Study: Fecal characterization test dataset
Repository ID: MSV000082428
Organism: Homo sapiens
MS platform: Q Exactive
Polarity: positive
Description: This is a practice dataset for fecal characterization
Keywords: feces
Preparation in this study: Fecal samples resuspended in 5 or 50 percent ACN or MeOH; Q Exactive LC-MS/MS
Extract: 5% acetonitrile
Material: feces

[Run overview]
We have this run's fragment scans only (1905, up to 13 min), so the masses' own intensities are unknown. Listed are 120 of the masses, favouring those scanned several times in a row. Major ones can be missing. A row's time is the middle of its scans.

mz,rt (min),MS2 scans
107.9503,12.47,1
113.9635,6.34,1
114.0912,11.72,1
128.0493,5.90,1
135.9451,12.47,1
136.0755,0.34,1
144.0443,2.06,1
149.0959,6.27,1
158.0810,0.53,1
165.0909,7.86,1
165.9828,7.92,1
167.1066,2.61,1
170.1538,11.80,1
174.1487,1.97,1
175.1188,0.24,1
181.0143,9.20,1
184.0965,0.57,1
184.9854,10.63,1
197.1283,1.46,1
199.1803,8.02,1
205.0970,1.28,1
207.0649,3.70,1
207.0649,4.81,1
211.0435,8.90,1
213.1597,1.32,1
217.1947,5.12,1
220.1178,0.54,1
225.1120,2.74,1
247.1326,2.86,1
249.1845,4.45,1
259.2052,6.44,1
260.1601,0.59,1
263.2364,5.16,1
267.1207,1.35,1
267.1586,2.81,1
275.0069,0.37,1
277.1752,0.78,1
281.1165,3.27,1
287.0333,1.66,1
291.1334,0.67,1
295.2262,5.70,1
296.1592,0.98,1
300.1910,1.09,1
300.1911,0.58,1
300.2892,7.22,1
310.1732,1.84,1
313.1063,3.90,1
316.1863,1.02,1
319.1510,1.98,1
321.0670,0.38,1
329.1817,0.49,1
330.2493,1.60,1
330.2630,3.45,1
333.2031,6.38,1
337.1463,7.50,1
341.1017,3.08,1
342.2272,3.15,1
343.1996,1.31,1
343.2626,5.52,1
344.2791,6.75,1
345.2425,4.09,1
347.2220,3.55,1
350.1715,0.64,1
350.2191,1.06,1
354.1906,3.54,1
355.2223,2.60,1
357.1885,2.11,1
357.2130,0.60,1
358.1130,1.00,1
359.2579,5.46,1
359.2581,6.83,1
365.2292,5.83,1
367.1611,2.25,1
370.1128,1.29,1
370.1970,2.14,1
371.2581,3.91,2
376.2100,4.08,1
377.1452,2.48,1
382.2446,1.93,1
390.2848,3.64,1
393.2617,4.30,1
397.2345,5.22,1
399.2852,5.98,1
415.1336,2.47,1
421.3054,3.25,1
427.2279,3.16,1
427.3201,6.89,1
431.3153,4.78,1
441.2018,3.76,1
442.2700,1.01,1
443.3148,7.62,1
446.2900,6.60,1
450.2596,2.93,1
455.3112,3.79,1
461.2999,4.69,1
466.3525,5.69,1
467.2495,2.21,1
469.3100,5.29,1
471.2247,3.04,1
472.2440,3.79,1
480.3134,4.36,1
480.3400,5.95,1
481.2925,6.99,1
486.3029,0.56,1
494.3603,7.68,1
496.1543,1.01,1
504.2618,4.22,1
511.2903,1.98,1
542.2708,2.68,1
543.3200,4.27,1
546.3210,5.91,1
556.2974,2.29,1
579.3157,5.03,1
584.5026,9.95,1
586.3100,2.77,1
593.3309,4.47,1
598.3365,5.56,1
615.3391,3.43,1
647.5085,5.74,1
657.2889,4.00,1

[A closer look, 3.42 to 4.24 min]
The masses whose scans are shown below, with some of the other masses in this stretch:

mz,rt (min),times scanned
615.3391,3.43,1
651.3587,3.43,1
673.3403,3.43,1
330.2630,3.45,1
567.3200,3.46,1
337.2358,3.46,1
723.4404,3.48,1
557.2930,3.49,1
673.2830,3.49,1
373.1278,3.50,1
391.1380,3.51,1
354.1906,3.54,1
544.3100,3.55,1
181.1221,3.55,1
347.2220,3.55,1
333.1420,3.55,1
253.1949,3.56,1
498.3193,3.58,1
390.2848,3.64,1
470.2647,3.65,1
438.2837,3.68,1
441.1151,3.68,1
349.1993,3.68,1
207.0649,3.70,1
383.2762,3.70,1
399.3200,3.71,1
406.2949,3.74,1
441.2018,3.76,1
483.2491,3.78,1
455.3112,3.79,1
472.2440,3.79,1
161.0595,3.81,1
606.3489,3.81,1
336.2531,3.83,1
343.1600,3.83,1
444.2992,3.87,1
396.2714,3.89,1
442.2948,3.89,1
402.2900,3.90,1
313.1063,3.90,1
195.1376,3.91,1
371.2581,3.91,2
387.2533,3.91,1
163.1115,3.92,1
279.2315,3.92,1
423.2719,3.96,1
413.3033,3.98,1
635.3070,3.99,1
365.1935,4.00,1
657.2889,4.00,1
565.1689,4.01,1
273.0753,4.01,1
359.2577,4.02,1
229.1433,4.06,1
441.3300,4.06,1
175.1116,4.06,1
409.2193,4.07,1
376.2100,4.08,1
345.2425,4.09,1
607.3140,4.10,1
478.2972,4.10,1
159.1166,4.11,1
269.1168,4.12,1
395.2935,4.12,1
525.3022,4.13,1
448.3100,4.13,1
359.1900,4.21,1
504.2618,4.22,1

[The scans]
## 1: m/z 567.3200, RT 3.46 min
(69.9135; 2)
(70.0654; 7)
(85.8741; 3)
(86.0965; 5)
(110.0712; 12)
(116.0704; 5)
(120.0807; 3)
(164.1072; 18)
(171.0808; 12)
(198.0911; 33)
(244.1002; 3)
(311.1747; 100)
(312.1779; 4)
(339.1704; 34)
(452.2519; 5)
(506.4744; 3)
By mass alone: 164.1072 C10H14NO+, 110.0712 C5H8N3+, 70.0654 C4H8N+. Tentative formulas, best first: C28H47N4O6S+ 0.44.

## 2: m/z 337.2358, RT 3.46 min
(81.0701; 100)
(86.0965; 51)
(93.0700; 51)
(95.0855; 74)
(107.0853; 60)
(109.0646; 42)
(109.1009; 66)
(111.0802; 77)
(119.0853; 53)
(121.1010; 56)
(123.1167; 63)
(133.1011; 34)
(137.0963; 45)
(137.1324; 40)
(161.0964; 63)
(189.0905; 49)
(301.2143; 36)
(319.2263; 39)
Losses from the precursor: H2O to 319.2263, 2 H2O to 301.2143. By mass alone: 137.1324 C10H17+, 137.0963 C9H13O+, 133.1011 C10H13+, 123.1167 C9H15+, 121.1010 C9H13+, 119.0853 C9H11+, 111.0802 C7H11O+, 109.1009 C8H13+, 109.0646 C7H9O+, 107.0853 C8H11+, 95.0855 C7H11+, 93.0700 C7H9+, 86.0965 C5H12N+, 81.0701 C6H9+. Commonly read as 86.0965 (leucine or isoleucine immonium), though other structures fit.

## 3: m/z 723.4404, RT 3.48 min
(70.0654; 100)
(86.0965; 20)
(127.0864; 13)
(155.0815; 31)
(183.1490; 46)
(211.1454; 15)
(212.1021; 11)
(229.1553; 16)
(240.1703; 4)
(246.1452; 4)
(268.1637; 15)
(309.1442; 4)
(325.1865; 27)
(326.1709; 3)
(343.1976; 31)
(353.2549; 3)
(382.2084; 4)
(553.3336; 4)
By mass alone: 155.0815 C7H11N2O2+, 127.0864 C6H11N2O+, 86.0965 C5H12N+, 70.0654 C4H8N+. Commonly read as 86.0965 (leucine or isoleucine immonium), 70.0654 (proline immonium), though other structures fit.

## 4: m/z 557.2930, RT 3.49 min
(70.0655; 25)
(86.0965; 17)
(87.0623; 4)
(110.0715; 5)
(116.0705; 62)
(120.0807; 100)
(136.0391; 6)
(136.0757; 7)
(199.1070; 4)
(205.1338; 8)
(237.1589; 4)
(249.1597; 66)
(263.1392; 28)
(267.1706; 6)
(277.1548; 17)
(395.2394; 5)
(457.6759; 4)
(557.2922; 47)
Best ion formula, uncertain: C27H42N4NaO7+. This ion alone may not settle the call.
Peaks: 70.0655 C4H8N+ | 86.0965 C5H12N+ | 110.0715 C5H8N3+ | 116.0705 C5H10NO2+ | 120.0807 C8H10N+ | 136.0391 C7H6NO2+ | 136.0757 C8H10NO+ | 205.1338 C12H17N2O+ | 249.1597 C14H21N2O2+ | 263.1392 C14H19N2O3+ | 267.1706 C14H23N2O3+ | 277.1548 C15H21N2O3+ | 395.2394 C20H36NaO6+ (C7H6N4O lost) | 557.2922 C27H42N4NaO7+ (precursor)

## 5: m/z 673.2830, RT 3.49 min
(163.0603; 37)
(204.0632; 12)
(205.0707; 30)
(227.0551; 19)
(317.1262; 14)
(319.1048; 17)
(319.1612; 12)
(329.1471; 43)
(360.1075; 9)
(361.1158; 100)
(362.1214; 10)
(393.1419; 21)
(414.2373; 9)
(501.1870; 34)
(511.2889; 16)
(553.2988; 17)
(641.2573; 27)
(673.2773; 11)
Likely formula C34H42N4O9 ([M+Na]+, ion C34H42N4NaO9+).
Structure candidates for C34H42N4O9 [M+Na]+, most likely first: COC(=O)C1C(=O)c2c([nH]c(CC3NC(=O)C(C)=C3CCO)c2C)C1c1[nH]c(CC2NC(=O)C(CCO)=C2C)c(C)c1CCC(=O)O (in silico) (0.10) | not listed (0.90)
Peaks: 163.0603 C6H11O5+ | 204.0632 C9H11NNaO3+ | 205.0707 C8H13O6+ | 227.0551 C10H11O6+ | 317.1262 C18H18N2NaO2+ | 319.1048 C17H16N2NaO3+ | 319.1612 C12H23N4O6+ | 329.1471 C16H22N2NaO4+ | 360.1075 C18H18NO7+ | 361.1158 C19H18N2NaO4+ | 393.1419 C20H22N2NaO5+ | 641.2573 C33H38N4NaO8+ (CH4O lost) | 673.2773 C34H42N4NaO9+ (precursor)

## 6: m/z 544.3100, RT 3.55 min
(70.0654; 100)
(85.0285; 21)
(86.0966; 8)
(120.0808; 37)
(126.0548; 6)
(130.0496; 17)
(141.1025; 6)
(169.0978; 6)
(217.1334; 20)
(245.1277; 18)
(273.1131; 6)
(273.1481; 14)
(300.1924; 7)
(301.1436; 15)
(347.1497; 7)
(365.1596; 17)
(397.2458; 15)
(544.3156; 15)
By mass alone: 141.1025 C7H13N2O+, 130.0496 C5H8NO3+, 126.0548 C6H8NO2+, 120.0808 C8H10N+, 86.0966 C5H12N+, 85.0285 C4H5O2+, 70.0654 C4H8N+. Commonly read as 120.0808 (phenylalanine immonium), 70.0654 (proline immonium), though other structures fit.

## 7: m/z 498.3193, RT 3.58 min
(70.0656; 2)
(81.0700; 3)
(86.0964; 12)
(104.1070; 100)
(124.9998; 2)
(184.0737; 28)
A weak lead: LPC 15:0;O, C23H48NO8P, [M+H]+.
Peaks: 86.0964 C5H12N+ | 104.1070 C5H14NO+ | 184.0737 C5H15NO4P+

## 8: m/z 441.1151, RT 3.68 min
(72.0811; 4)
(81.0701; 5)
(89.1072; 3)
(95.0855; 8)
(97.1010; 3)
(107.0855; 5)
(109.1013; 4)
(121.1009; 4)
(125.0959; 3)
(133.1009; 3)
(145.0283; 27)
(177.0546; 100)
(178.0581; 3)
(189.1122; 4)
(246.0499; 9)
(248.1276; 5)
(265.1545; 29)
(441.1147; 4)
Best ion formula, uncertain: C21H22NaO9+.
Peaks: 81.0701 C6H9+ | 95.0855 C7H11+ | 107.0855 C8H11+ | 109.1013 C8H13+ | 145.0283 C9H5O2+ | 177.0546 C10H9O3+ | 441.1147 C21H22NaO9+ (precursor)

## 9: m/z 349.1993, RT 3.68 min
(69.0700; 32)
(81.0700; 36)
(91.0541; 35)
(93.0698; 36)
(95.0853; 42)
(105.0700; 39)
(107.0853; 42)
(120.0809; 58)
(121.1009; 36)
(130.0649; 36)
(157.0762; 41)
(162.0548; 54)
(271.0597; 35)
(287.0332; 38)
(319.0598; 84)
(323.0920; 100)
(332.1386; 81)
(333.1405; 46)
By mass alone: 157.0762 C10H9N2+, 130.0649 C9H8N+, 121.1009 C9H13+, 120.0809 C8H10N+, 107.0853 C8H11+, 105.0700 C8H9+, 95.0853 C7H11+, 93.0698 C7H9+, 91.0541 C7H7+, 81.0700 C6H9+, 69.0700 C5H9+. Commonly read as 130.0649 (indole methylene), 120.0809 (phenylalanine immonium), 91.0541 (benzyl or tropylium), though other structures fit.

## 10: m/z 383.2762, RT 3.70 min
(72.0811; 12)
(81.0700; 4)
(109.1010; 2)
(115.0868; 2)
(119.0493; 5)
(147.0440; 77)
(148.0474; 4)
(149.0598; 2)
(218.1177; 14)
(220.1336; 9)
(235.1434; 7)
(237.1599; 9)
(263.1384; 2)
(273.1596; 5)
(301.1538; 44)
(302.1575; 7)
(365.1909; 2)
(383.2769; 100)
By mass alone: 81.0700 C6H9+, 72.0811 C4H10N+.

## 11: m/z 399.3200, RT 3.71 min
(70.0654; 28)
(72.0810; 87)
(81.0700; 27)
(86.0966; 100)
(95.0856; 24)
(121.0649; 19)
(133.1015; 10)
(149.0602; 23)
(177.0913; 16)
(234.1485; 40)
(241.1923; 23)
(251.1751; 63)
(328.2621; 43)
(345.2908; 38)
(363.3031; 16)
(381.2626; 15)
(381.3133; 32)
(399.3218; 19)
By mass alone: 133.1015 C10H13+, 121.0649 C8H9O+, 95.0856 C7H11+, 86.0966 C5H12N+, 81.0700 C6H9+, 72.0810 C4H10N+, 70.0654 C4H8N+. Commonly read as 86.0966 (leucine or isoleucine immonium), 70.0654 (proline immonium), though other structures fit. Tentative formulas, best first: C22H43N2O4+ 0.44.

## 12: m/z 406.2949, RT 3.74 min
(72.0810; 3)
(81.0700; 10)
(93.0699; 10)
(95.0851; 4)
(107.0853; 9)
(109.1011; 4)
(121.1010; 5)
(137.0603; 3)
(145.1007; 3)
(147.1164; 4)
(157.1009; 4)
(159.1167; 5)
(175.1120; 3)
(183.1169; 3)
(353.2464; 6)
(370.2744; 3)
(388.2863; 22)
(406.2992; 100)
Losses from the precursor: 2 H2O to 370.2744. By mass alone: 159.1167 C12H15+, 157.1009 C12H13+, 147.1164 C11H15+, 145.1007 C11H13+, 121.1010 C9H13+, 109.1011 C8H13+, 107.0853 C8H11+, 95.0851 C7H11+, 93.0699 C7H9+, 81.0700 C6H9+, 72.0810 C4H10N+.

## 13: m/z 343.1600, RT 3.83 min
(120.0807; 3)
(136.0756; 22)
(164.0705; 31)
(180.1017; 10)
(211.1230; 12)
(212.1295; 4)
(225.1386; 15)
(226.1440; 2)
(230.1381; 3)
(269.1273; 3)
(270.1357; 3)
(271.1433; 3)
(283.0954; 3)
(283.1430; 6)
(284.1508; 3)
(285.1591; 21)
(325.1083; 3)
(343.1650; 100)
By mass alone: 136.0756 C8H10NO+, 120.0807 C8H10N+. Commonly read as 136.0756 (tyrosine immonium), though other structures fit.

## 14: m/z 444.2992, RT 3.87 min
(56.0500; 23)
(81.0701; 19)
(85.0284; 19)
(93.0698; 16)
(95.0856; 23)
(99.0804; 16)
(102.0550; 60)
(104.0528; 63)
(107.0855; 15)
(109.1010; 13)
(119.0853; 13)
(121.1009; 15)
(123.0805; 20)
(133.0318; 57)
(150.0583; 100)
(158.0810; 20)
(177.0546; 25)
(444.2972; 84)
By mass alone: 158.0810 C7H12NO3+, 123.0805 C8H11O+, 121.1009 C9H13+, 119.0853 C9H11+, 109.1010 C8H13+, 107.0855 C8H11+, 102.0550 C4H8NO2+, 99.0804 C6H11O+, 95.0856 C7H11+, 93.0698 C7H9+, 85.0284 C4H5O2+, 81.0701 C6H9+, 56.0500 C3H6N+.

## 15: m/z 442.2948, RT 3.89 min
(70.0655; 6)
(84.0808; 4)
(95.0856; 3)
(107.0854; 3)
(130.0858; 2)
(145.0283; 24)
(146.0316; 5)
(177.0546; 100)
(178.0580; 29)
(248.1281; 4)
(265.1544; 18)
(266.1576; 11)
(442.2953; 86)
By mass alone: 70.0655 C4H8N+. Tentative formulas, best first: C27H40NO4+ 0.31.

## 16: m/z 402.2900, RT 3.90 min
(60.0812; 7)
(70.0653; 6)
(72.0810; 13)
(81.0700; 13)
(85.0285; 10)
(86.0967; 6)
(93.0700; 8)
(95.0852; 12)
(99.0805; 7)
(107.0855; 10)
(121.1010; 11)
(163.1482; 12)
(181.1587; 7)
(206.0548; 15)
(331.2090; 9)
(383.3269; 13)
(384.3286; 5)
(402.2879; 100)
By mass alone: 163.1482 C12H19+, 121.1010 C9H13+, 107.0855 C8H11+, 99.0805 C6H11O+, 95.0852 C7H11+, 93.0700 C7H9+, 86.0967 C5H12N+, 85.0285 C4H5O2+, 81.0700 C6H9+, 72.0810 C4H10N+, 70.0653 C4H8N+, 60.0812 C3H10N+. Commonly read as 86.0967 (leucine or isoleucine immonium), 85.0285 (the acylcarnitine marker), 70.0653 (proline immonium), though other structures fit.

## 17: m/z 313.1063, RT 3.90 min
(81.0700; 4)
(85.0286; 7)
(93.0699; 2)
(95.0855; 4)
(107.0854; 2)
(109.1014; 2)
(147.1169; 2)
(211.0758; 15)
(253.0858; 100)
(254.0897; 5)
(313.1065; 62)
Best ion formula, uncertain: C18H17O5+.
Structure candidates for C18H16O5 [M+H]+, most likely first: Combretastatin D-1, O=C1CCc2ccc(O)c(c2)Oc2ccc(cc2)C2OC2CO1 (0.26) | O=C1CCc2ccc(O)c(c2)Oc2cccc(c2)C2OC2CO1 (0.04) | not listed (0.70)
Peaks: 85.0286 C4H5O2+ | 211.0758 C14H11O2+ (C4H6O3 lost) | 253.0858 C16H13O3+ (C2H4O2 lost) | 313.1065 C18H17O5+ (precursor)

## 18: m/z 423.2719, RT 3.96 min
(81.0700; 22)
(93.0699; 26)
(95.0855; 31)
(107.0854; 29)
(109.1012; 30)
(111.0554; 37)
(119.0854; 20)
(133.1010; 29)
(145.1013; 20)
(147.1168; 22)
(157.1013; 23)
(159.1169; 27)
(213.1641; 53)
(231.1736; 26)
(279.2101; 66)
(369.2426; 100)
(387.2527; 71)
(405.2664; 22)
By mass alone: 159.1169 C12H15+, 157.1013 C12H13+, 147.1168 C11H15+, 145.1013 C11H13+, 133.1010 C10H13+, 119.0854 C9H11+, 111.0554 C5H7N2O+, 109.1012 C8H13+, 107.0854 C8H11+, 95.0855 C7H11+, 93.0699 C7H9+, 81.0700 C6H9+. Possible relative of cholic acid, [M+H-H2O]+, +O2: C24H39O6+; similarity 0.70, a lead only.

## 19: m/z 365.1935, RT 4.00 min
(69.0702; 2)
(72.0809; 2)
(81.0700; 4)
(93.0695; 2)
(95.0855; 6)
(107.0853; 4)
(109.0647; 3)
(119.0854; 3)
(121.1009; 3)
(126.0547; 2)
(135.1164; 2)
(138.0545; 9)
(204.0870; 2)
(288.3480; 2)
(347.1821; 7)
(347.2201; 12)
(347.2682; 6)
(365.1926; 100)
By mass alone: 138.0545 C7H8NO2+, 135.1164 C10H15+, 126.0547 C6H8NO2+, 121.1009 C9H13+, 119.0854 C9H11+, 109.0647 C7H9O+, 107.0853 C8H11+, 95.0855 C7H11+, 93.0695 C7H9+, 81.0700 C6H9+, 72.0809 C4H10N+, 69.0702 C5H9+.

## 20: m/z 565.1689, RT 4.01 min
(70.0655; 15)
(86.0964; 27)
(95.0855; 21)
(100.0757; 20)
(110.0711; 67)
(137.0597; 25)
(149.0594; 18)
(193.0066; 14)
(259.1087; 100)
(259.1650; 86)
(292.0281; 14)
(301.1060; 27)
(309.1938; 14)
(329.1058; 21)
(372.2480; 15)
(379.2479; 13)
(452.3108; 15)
By mass alone: 137.0597 C8H9O2+, 110.0711 C5H8N3+, 100.0757 C5H10NO+, 95.0855 C7H11+, 86.0964 C5H12N+, 70.0655 C4H8N+. Commonly read as 110.0711 (histidine immonium), 86.0964 (leucine or isoleucine immonium), though other structures fit. Tentative formulas, best first: C29H26N4NaO7+ 0.10.

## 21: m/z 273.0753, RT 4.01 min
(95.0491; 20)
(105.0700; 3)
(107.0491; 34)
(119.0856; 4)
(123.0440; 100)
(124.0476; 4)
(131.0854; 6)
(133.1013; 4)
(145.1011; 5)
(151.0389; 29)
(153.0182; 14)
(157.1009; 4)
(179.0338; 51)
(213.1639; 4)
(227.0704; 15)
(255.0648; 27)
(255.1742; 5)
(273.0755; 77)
Tentatively BIDD:ER0071, O=C1c2c(O)cc(O)cc2OCC1c1ccc(O)cc1 (C15H12O5, [M+H]+). Likely class: Isoflavonoids.
Structure candidates for C15H12O5 [M+H]+, most likely first: BIDD:ER0071, O=C1c2c(O)cc(O)cc2OCC1c1ccc(O)cc1 (0.51) | 6-Hydroxydihydrodaidzein, O=C1c2cc(O)c(O)cc2OCC1c1ccc(O)cc1 (0.18) | 8-Hydroxydihydrodaidzein, O=C1c2ccc(O)c(O)c2OCC1c1ccc(O)cc1 (0.05) | 7,8-dihydroxy-3-(4-hydroxyphenyl)-3,4-dihydrochromen-2-one, O=C1Oc2c(ccc(O)c2O)CC1c1ccc(O)cc1 (0.04) | not listed (0.22)
Peaks: 95.0491 C6H7O+ (C9H6O4 lost) | 107.0491 C7H7O+ (C8H6O4 lost) | 123.0440 C7H7O2+ (C8H6O3 lost) | 151.0389 C8H7O3+ (C7H6O2 lost) | 153.0182 C7H5O4+ (C8H8O lost) | 157.1009 C12H13+ (C3O5 lost) | 179.0338 C9H7O4+ (C6H6O lost) | 227.0704 C14H11O3+ (CH2O2 lost) | 255.0648 C15H11O4+ (H2O lost) | 273.0755 C15H13O5+ (precursor)

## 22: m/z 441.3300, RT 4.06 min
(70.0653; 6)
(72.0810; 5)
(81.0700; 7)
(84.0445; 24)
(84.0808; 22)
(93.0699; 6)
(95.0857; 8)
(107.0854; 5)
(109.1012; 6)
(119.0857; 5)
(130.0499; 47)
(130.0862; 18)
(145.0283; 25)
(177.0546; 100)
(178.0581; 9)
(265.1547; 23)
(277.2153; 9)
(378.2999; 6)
By mass alone: 130.0862 C6H12NO2+, 130.0499 C5H8NO3+, 119.0857 C9H11+, 109.1012 C8H13+, 107.0854 C8H11+, 95.0857 C7H11+, 93.0699 C7H9+, 84.0808 C5H10N+, 84.0445 C4H6NO+, 81.0700 C6H9+, 72.0810 C4H10N+, 70.0653 C4H8N+. Commonly read as 84.0808 (lysine or pipecolate immonium), 84.0445 (glutamate or glutamine fragment), though other structures fit.

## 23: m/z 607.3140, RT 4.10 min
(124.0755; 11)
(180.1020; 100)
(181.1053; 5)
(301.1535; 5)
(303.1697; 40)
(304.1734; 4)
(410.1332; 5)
Likely formula C33H42N4O7 ([M+H]+, ion C33H43N4O7+). Likely class: Tetrapyrroles and derivatives.
Peaks: 124.0755 C7H10NO+ | 180.1020 C10H14NO2+ | 301.1535 C17H21N2O3+ | 303.1697 C17H23N2O3+ | 410.1332 C21H20N3O6+ (C12H23NO lost)

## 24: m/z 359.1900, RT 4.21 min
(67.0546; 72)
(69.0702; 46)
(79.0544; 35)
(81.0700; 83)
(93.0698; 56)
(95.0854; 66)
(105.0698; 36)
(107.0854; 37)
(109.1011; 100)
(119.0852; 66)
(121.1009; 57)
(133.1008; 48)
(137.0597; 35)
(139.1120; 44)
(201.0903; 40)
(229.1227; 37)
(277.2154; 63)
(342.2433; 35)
By mass alone: 139.1120 C9H15O+, 133.1008 C10H13+, 121.1009 C9H13+, 119.0852 C9H11+, 109.1011 C8H13+, 107.0854 C8H11+, 105.0698 C8H9+, 95.0854 C7H11+, 93.0698 C7H9+, 81.0700 C6H9+, 79.0544 C6H7+, 69.0702 C5H9+, 67.0546 C5H7+.

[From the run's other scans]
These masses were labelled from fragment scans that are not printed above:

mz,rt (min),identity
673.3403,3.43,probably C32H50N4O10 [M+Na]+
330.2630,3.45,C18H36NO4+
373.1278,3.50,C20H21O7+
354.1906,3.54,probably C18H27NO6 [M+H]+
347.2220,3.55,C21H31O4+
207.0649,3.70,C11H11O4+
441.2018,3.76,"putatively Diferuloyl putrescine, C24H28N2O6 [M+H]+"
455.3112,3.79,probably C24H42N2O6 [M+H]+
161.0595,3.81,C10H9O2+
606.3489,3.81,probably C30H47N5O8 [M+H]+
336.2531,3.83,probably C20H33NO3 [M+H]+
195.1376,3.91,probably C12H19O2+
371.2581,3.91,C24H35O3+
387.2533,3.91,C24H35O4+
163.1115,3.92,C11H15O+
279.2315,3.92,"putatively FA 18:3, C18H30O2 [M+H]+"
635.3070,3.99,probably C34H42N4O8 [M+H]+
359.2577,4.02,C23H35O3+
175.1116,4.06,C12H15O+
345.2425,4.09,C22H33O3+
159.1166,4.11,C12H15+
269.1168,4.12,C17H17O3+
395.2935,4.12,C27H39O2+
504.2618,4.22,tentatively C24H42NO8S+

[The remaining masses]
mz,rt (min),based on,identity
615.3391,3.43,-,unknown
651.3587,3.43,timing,probably [M+H]+ of the molecule that gives 673.3403 (C32H50N4O10)
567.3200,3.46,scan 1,unknown
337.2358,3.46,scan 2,unknown
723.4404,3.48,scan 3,unknown
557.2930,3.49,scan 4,tentatively C27H42N4NaO7+
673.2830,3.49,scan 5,probably C34H42N4O9 [M+Na]+
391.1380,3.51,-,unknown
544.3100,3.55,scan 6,unknown
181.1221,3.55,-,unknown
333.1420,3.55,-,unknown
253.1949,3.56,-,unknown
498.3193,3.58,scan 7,"tentatively LPC 15:0;O, C23H48NO8P [M+H]+"
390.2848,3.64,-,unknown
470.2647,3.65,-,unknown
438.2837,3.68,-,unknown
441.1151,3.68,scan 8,tentatively C21H22NaO9+
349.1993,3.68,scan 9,unknown
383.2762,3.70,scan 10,unknown
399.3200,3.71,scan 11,unknown
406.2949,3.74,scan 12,unknown
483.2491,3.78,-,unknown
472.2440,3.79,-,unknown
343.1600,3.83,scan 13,unknown
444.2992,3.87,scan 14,unknown
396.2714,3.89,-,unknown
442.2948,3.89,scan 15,unknown
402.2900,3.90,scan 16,unknown
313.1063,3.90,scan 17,tentatively C18H17O5+
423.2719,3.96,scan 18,unknown
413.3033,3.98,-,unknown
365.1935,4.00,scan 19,unknown
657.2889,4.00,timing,probably [M+Na]+ of the molecule that gives 635.3070 (C34H42N4O8)
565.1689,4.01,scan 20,unknown
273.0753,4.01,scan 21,"tentatively BIDD:ER0071, C15H12O5 [M+H]+"
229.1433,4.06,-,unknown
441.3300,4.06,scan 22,unknown
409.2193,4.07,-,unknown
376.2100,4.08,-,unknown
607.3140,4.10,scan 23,probably C33H42N4O7 [M+H]+
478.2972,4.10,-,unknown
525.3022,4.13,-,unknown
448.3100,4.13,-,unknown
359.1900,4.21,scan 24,unknown

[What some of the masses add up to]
- At 3.43 min, 2 masses probably come from one molecule, C32H50N4O10: 673.3403 [M+Na]+ and 651.3587 [M+H]+.
- At 3.99 min, 2 masses probably come from one molecule, C34H42N4O8: 635.3070 [M+H]+ and 657.2889 [M+Na]+.